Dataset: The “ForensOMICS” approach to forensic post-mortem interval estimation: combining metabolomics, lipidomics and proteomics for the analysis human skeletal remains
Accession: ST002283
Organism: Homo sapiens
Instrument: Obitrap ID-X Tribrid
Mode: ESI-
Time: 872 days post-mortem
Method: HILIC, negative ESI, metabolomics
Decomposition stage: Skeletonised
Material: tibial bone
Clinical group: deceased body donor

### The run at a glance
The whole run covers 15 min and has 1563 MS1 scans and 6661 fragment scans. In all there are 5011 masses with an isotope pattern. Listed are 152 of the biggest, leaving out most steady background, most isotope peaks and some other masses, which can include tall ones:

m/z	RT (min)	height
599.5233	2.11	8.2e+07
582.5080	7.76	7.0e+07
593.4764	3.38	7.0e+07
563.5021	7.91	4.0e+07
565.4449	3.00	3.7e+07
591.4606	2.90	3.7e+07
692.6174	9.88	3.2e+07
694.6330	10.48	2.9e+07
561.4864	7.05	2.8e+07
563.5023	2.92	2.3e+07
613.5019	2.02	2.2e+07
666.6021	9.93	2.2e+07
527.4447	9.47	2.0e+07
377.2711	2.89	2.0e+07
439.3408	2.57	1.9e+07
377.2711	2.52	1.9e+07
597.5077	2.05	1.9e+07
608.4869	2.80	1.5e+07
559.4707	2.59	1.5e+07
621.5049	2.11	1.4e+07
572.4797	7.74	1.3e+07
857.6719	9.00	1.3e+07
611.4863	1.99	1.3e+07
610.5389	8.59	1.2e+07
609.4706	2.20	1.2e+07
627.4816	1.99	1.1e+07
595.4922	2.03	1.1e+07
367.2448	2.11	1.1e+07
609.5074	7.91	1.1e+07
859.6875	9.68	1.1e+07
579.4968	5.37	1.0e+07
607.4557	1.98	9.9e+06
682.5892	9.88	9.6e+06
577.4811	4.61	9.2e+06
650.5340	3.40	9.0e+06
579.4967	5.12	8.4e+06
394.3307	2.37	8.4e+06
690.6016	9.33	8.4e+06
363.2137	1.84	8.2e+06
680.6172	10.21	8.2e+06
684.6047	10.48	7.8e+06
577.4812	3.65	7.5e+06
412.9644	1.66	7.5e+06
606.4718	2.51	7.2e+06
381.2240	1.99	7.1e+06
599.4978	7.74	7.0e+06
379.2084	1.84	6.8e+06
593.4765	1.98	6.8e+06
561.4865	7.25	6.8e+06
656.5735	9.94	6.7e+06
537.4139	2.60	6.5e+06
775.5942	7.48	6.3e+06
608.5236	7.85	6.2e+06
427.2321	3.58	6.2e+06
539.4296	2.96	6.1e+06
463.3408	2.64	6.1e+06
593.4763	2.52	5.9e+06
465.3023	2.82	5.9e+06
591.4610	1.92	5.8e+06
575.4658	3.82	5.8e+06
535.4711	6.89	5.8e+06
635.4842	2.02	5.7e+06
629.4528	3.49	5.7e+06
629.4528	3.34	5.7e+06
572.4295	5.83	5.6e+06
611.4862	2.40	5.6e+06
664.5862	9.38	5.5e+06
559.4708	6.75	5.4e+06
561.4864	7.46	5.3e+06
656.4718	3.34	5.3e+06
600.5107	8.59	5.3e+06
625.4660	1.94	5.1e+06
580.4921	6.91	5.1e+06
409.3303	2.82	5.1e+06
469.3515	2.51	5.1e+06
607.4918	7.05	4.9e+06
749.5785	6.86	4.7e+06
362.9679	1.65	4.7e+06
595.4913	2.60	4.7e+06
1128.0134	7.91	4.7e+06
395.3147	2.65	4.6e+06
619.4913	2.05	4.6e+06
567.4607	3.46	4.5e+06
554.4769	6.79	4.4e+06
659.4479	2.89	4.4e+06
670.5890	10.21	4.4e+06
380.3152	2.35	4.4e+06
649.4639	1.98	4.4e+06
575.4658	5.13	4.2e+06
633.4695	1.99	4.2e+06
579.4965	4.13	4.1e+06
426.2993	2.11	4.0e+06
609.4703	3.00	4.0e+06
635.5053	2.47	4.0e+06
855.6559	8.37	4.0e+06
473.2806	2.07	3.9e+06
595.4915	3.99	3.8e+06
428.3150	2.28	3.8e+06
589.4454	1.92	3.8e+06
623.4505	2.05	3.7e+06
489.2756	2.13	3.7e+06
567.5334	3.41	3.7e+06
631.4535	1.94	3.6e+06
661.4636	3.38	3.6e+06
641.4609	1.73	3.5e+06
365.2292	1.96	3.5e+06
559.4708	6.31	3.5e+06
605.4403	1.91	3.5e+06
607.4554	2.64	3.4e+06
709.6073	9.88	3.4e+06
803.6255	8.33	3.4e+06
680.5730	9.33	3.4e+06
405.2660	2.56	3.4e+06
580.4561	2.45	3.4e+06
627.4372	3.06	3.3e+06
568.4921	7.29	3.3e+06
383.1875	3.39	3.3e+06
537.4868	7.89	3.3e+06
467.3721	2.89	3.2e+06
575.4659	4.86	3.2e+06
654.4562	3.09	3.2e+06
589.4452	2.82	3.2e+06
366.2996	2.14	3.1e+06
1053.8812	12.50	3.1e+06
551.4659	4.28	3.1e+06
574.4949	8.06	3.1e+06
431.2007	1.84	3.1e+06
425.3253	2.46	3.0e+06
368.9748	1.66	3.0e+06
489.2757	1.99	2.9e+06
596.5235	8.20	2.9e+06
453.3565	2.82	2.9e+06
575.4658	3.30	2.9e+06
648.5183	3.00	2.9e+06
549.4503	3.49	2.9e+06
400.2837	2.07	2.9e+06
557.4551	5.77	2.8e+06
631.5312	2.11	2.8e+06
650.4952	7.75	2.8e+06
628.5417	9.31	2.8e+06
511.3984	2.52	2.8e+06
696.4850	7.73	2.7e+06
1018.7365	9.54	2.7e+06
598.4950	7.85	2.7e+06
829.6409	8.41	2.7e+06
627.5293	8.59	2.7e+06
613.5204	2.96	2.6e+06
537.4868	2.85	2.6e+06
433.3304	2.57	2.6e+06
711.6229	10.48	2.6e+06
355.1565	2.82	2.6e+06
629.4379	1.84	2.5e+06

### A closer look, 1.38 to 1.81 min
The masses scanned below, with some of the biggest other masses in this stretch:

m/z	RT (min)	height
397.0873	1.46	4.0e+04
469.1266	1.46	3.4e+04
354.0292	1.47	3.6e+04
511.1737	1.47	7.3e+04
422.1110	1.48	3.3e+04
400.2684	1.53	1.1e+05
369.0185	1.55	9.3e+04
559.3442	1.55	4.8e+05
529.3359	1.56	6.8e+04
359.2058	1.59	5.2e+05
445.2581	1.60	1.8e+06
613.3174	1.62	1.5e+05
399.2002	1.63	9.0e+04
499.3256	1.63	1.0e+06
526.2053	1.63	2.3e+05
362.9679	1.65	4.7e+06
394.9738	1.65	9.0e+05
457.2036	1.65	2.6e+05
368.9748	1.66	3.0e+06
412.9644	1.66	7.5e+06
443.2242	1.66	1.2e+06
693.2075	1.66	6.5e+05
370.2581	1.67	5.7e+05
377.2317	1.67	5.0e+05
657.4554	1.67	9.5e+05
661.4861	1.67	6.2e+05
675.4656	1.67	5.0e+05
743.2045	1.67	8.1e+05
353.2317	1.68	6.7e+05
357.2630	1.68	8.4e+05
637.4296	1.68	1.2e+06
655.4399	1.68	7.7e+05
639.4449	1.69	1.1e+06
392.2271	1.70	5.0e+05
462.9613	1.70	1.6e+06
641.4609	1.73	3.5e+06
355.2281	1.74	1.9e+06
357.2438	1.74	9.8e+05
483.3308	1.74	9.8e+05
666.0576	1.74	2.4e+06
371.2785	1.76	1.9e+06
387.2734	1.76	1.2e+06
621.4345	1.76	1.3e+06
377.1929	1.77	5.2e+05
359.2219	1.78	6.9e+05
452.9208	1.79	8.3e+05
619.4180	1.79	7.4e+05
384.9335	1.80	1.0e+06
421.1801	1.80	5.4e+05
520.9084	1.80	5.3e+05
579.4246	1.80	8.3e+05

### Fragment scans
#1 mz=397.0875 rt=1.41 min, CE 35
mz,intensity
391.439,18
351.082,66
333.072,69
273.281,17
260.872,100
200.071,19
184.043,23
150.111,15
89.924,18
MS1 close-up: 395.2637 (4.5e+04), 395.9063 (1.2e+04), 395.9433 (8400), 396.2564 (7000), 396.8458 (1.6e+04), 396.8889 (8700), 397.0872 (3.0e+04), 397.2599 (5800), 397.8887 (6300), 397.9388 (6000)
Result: Reads as metal adduct ion. The spectrum may be mixed.

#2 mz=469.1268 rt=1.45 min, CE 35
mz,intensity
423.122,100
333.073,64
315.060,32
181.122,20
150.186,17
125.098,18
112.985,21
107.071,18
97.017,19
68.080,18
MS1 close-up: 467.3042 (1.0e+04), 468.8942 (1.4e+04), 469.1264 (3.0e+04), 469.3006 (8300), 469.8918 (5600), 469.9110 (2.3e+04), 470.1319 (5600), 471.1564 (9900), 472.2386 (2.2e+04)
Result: Mass differences fit CH2O2 to 423.122. No formula scored well. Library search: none.

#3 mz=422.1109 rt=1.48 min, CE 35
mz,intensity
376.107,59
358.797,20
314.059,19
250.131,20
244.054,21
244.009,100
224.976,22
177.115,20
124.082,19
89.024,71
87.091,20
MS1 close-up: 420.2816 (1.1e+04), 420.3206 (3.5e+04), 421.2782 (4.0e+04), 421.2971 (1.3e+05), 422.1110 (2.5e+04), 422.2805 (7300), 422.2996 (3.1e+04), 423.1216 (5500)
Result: Mass differences fit CH2O2 to 376.107. No formula scored well. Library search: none. The spectrum may be mixed.

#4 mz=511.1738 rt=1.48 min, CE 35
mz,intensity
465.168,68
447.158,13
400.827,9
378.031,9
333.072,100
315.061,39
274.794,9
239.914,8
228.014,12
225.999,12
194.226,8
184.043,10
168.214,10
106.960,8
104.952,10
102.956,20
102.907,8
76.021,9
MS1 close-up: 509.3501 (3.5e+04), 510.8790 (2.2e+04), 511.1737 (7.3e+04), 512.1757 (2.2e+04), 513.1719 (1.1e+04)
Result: Mass differences fit CH2O2 to 465.168, CH2O2 + H2O to 447.158. No formula scored well. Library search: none.

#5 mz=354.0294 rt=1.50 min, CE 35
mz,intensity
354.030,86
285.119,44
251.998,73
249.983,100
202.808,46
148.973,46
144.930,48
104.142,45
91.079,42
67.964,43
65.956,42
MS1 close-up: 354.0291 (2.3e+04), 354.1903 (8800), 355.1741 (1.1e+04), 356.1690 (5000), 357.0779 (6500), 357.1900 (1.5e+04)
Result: Reads as inorganic or metal-containing ion.

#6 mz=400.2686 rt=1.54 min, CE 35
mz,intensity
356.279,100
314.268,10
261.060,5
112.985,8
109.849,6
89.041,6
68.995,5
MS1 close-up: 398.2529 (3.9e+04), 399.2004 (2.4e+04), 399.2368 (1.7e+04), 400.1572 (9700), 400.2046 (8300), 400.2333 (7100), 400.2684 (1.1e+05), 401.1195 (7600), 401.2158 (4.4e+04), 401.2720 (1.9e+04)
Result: Best ion formula, uncertain: C21H38NO6-.
Fragment ions: 356.279 C20H38NO4- | 314.268 C18H36NO3- | 89.041 C7H5-

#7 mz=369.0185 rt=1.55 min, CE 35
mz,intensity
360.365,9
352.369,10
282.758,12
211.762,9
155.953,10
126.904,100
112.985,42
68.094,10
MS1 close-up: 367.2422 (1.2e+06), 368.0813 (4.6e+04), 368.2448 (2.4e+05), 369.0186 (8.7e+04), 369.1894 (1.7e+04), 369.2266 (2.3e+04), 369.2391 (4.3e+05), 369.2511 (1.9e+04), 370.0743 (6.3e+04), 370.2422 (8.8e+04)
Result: Reads as inorganic or metal-containing ion. The spectrum may be mixed.

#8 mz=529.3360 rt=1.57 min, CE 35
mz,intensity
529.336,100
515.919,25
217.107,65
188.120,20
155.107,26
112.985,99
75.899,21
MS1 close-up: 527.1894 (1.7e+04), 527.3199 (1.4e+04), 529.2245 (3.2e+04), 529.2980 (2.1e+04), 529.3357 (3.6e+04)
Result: Best ion formula, uncertain: C28H49O9-. This ion alone may not settle the call. The spectrum may be mixed.

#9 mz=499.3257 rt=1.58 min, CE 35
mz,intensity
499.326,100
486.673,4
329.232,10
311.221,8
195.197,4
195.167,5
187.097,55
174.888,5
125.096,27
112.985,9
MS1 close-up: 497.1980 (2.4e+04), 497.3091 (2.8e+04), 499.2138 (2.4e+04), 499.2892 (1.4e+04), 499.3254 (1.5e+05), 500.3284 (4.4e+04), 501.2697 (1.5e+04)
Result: C27H47O8-; most likely C27H48O8 as [M-H]-. No structure assigned.
Fragment ions: 499.326 precursor | 329.232 C18H33O5- | 311.221 C18H31O4- | 187.097 C9H15O4- | 125.096 C8H13O-

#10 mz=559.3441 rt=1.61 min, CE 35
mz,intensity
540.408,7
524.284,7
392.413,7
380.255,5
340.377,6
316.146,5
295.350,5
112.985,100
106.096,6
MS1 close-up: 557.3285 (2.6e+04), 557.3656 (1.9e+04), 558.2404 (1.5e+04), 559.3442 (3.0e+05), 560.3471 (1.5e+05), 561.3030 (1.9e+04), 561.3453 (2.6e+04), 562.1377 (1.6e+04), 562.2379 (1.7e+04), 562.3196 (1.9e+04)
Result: Best ion formula, uncertain: C29H51O10-. This ion alone may not settle the call. Some main peaks are unassigned, so the spectrum may be mixed.

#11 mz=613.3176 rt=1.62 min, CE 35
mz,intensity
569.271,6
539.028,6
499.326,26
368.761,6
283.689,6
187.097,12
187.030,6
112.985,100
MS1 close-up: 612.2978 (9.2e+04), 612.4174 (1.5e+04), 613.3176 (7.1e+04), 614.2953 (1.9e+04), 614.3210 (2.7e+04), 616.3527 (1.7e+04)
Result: Elutes with scan 9, and the two masses fit one molecule, C27H48O8, as [M-H]- there and [M+CF3COO]- here. That would make the ion C29H48F3O10-.
Fragment ions: 187.097 C9H15O4- | 112.985 C2F3O2-

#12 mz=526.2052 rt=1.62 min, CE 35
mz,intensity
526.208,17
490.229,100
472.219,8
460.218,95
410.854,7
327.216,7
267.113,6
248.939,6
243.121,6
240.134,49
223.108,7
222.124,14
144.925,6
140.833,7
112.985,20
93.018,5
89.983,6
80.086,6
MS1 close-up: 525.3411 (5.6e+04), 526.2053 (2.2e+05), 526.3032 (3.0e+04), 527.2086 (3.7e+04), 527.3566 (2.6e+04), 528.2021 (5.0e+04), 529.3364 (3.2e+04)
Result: C23H33ClN5O7-; most likely C23H33N5O7 as [M+Cl]-. No structure assigned.
Fragment ions: 526.208 precursor | 490.229 C23H32N5O7- | 472.219 C23H30N5O6- | 460.218 C22H30N5O6- | 93.018 C2H5O4- | 89.983 CNO4-

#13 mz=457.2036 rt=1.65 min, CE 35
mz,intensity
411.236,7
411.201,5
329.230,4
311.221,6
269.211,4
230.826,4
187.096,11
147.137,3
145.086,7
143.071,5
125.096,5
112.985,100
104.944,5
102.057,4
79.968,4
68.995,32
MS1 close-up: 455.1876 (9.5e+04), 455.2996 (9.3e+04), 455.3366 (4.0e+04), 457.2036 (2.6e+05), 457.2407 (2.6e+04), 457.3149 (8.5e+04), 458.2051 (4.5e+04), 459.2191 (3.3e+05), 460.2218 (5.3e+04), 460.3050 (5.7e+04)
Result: Best ion formula, uncertain: C20H38ClO7S-. This ion alone may not settle the call. Some main peaks are unassigned, so the spectrum may be mixed.

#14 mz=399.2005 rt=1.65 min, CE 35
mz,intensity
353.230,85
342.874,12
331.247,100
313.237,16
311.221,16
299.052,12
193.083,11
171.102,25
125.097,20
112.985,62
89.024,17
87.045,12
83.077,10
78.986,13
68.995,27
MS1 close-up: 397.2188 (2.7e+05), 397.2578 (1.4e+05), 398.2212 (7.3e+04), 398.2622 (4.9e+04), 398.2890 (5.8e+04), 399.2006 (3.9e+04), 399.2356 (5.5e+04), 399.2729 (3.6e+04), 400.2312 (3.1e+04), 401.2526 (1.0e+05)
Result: No formula scored well. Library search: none. The spectrum may be mixed.

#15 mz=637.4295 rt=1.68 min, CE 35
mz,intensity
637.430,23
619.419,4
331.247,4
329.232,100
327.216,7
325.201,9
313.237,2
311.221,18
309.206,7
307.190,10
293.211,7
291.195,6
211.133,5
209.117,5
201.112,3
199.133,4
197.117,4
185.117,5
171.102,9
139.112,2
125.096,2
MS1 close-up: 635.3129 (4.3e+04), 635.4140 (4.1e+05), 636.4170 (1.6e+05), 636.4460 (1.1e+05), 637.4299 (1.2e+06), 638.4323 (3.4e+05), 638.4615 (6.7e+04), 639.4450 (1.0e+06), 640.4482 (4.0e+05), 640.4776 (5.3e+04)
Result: C36H61O9-; most likely C36H62O9 as [M-H]-. No structure assigned.
Fragment ions: 637.430 precursor | 331.247 C18H35O5- | 329.232 C18H33O5- | 327.216 C18H31O5- | 325.201 C18H29O5- | 311.221 C18H31O4- | 309.206 C18H29O4- | 307.190 C18H27O4- | 293.211 C18H29O3- | 291.195 C18H27O3- | 211.133 C12H19O3- | 209.117 C12H17O3- | 185.117 C10H17O3- | 171.102 C9H15O3-

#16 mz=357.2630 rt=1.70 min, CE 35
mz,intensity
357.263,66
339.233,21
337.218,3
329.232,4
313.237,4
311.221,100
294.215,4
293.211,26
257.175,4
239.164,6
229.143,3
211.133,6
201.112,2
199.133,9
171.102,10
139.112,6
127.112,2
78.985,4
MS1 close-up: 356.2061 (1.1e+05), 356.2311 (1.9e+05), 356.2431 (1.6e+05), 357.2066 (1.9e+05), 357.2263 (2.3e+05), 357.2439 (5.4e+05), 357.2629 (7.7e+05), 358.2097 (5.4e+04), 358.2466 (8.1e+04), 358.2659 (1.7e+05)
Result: C20H37O5-; most likely C20H38O5 as [M-H]-. No structure assigned. Likely class: Fatty Acyls.
Fragment ions: 357.263 precursor | 311.221 C18H31O4- | 293.211 C18H29O3- | 257.175 C14H25O4- | 239.164 C14H23O3- | 211.133 C12H19O3- | 199.133 C11H19O3- | 171.102 C9H15O3- | 139.112 C9H15O-

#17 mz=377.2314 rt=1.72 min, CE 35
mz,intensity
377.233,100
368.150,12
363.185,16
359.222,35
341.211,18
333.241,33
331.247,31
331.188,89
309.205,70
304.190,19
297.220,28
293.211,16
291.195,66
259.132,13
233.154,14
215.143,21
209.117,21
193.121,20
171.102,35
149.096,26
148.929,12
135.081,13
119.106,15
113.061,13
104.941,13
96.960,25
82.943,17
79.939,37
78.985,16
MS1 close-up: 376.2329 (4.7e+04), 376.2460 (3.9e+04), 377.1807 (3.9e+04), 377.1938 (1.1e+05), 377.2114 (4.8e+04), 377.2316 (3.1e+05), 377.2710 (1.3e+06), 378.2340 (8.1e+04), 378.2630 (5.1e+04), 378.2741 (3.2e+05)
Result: Mass differences fit H2O to 359.222, CO2 to 333.241, C2H6O to 331.188. Tentative formulas, best first: C22H33O5- 0.86. Top candidate: [M-H]- of C22H34O5. Assuming C22H33O5-: fragment formulas: 359.222 C22H31O4-, 341.211 C22H29O3-, 333.241 C21H33O3-, 331.188 C20H27O4-, 309.205 C18H29O4-, 297.220 C21H29O-, 293.211 C18H29O3-, 291.195 C18H27O3-, 259.132 C16H19O3-, 233.154 C15H21O2-, 215.143 C15H19O-, 209.117 C12H17O3-, 193.121 C12H17O2-, 171.102 C9H15O3-, 149.096 C10H13O-, 135.081 C9H11O-, 119.106 C6H15O2-, 113.061 C6H9O2-. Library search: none. The spectrum may be mixed.

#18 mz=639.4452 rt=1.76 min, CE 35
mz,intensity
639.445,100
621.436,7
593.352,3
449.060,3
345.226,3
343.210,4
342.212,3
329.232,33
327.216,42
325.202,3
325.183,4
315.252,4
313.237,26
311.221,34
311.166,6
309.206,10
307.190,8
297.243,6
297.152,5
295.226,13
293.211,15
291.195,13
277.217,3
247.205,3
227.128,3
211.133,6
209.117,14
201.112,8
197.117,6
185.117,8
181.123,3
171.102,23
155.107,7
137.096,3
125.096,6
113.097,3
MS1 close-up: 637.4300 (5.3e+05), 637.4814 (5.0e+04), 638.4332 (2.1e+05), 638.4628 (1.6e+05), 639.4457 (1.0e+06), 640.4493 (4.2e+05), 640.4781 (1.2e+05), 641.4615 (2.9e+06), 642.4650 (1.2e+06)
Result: Best ion formula, uncertain: C36H63O9-.
Fragment ions: 639.445 precursor | 621.436 C36H61O8- | 345.226 C18H33O6- | 343.210 C18H31O6- | 329.232 C18H33O5- | 327.216 C18H31O5- | 325.202 C18H29O5- | 325.183 C14H29O8- | 315.252 C18H35O4- | 313.237 C18H33O4- | 311.221 C18H31O4- | 311.166 C20H23O3- | 309.206 C18H29O4- | 307.190 C18H27O4- | 297.243 C18H33O3- | 297.152 C12H25O8- | 295.226 C18H31O3- | 293.211 C18H29O3- | 291.195 C18H27O3- | 277.217 C18H29O2- | 247.205 C17H27O- | 227.128 C12H19O4- | 211.133 C12H19O3- | 209.117 C12H17O3- | 201.112 C10H17O4- | 197.117 C11H17O3- | 185.117 C10H17O3- | 181.123 C11H17O2- | 171.102 C9H15O3- | 155.107 C9H15O2- | 137.096 C9H13O- | 125.096 C8H13O- | 113.097 C7H13O-

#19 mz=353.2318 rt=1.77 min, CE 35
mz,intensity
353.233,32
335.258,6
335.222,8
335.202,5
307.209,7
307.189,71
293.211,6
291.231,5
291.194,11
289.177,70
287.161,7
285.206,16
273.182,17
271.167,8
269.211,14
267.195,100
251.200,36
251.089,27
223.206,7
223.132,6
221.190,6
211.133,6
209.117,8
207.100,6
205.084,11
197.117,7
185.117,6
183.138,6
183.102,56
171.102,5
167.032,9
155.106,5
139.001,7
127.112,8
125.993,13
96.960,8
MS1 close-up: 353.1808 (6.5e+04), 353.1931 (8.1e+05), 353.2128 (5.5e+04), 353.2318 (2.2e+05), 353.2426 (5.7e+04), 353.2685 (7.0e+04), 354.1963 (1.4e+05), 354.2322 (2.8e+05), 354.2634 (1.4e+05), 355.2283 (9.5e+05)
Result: Mass differences fit C2H6O to 307.189. No formula scored well. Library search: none. The spectrum may be mixed.

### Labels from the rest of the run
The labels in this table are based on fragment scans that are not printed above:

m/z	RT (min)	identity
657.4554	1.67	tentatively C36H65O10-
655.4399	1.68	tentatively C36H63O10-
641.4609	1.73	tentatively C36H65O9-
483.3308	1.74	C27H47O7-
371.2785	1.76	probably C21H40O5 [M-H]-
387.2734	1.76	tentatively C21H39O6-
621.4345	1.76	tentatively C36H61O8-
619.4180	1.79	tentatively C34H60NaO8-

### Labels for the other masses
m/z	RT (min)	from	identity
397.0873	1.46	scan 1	probably a metal adduct ion
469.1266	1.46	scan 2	unassigned
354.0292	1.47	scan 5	probably an inorganic or metal-containing ion
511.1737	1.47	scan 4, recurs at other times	unassigned (perhaps background, or a peak's tail)
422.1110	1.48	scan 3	unassigned
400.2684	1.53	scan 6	tentatively C21H38NO6-
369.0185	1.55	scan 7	probably an inorganic or metal-containing ion
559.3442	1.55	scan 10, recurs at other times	tentatively C29H51O10- (the spectrum may be mixed) (perhaps background, or a peak's tail)
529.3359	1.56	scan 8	tentatively C28H49O9- (the spectrum may be mixed)
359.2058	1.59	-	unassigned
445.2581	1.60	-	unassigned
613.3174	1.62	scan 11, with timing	probably [M+CF3COO]- of the molecule that gives 499.3256 (C27H48O8)
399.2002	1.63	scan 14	unassigned
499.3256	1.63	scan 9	probably C27H48O8 [M-H]-
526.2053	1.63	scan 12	probably C23H33N5O7 [M+Cl]-
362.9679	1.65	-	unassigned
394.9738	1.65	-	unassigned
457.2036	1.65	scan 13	tentatively C20H38ClO7S- (the spectrum may be mixed)
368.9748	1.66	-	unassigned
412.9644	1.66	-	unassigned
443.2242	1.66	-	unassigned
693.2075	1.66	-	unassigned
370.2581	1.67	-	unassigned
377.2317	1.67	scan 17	unassigned
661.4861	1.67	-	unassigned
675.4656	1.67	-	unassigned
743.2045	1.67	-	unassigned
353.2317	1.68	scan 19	unassigned
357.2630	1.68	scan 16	probably C20H38O5 [M-H]-
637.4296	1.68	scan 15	probably C36H62O9 [M-H]-
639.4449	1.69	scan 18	tentatively C36H63O9-
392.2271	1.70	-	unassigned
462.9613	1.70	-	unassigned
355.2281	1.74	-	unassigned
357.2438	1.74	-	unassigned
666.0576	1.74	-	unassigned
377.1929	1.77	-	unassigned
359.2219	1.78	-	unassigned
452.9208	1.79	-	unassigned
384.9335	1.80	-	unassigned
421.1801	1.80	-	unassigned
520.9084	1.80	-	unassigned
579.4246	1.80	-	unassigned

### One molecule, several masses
- At 1.63 min, 2 masses probably come from one molecule, C27H48O8: 499.3256 [M-H]- and 613.3174 [M+CF3COO]-.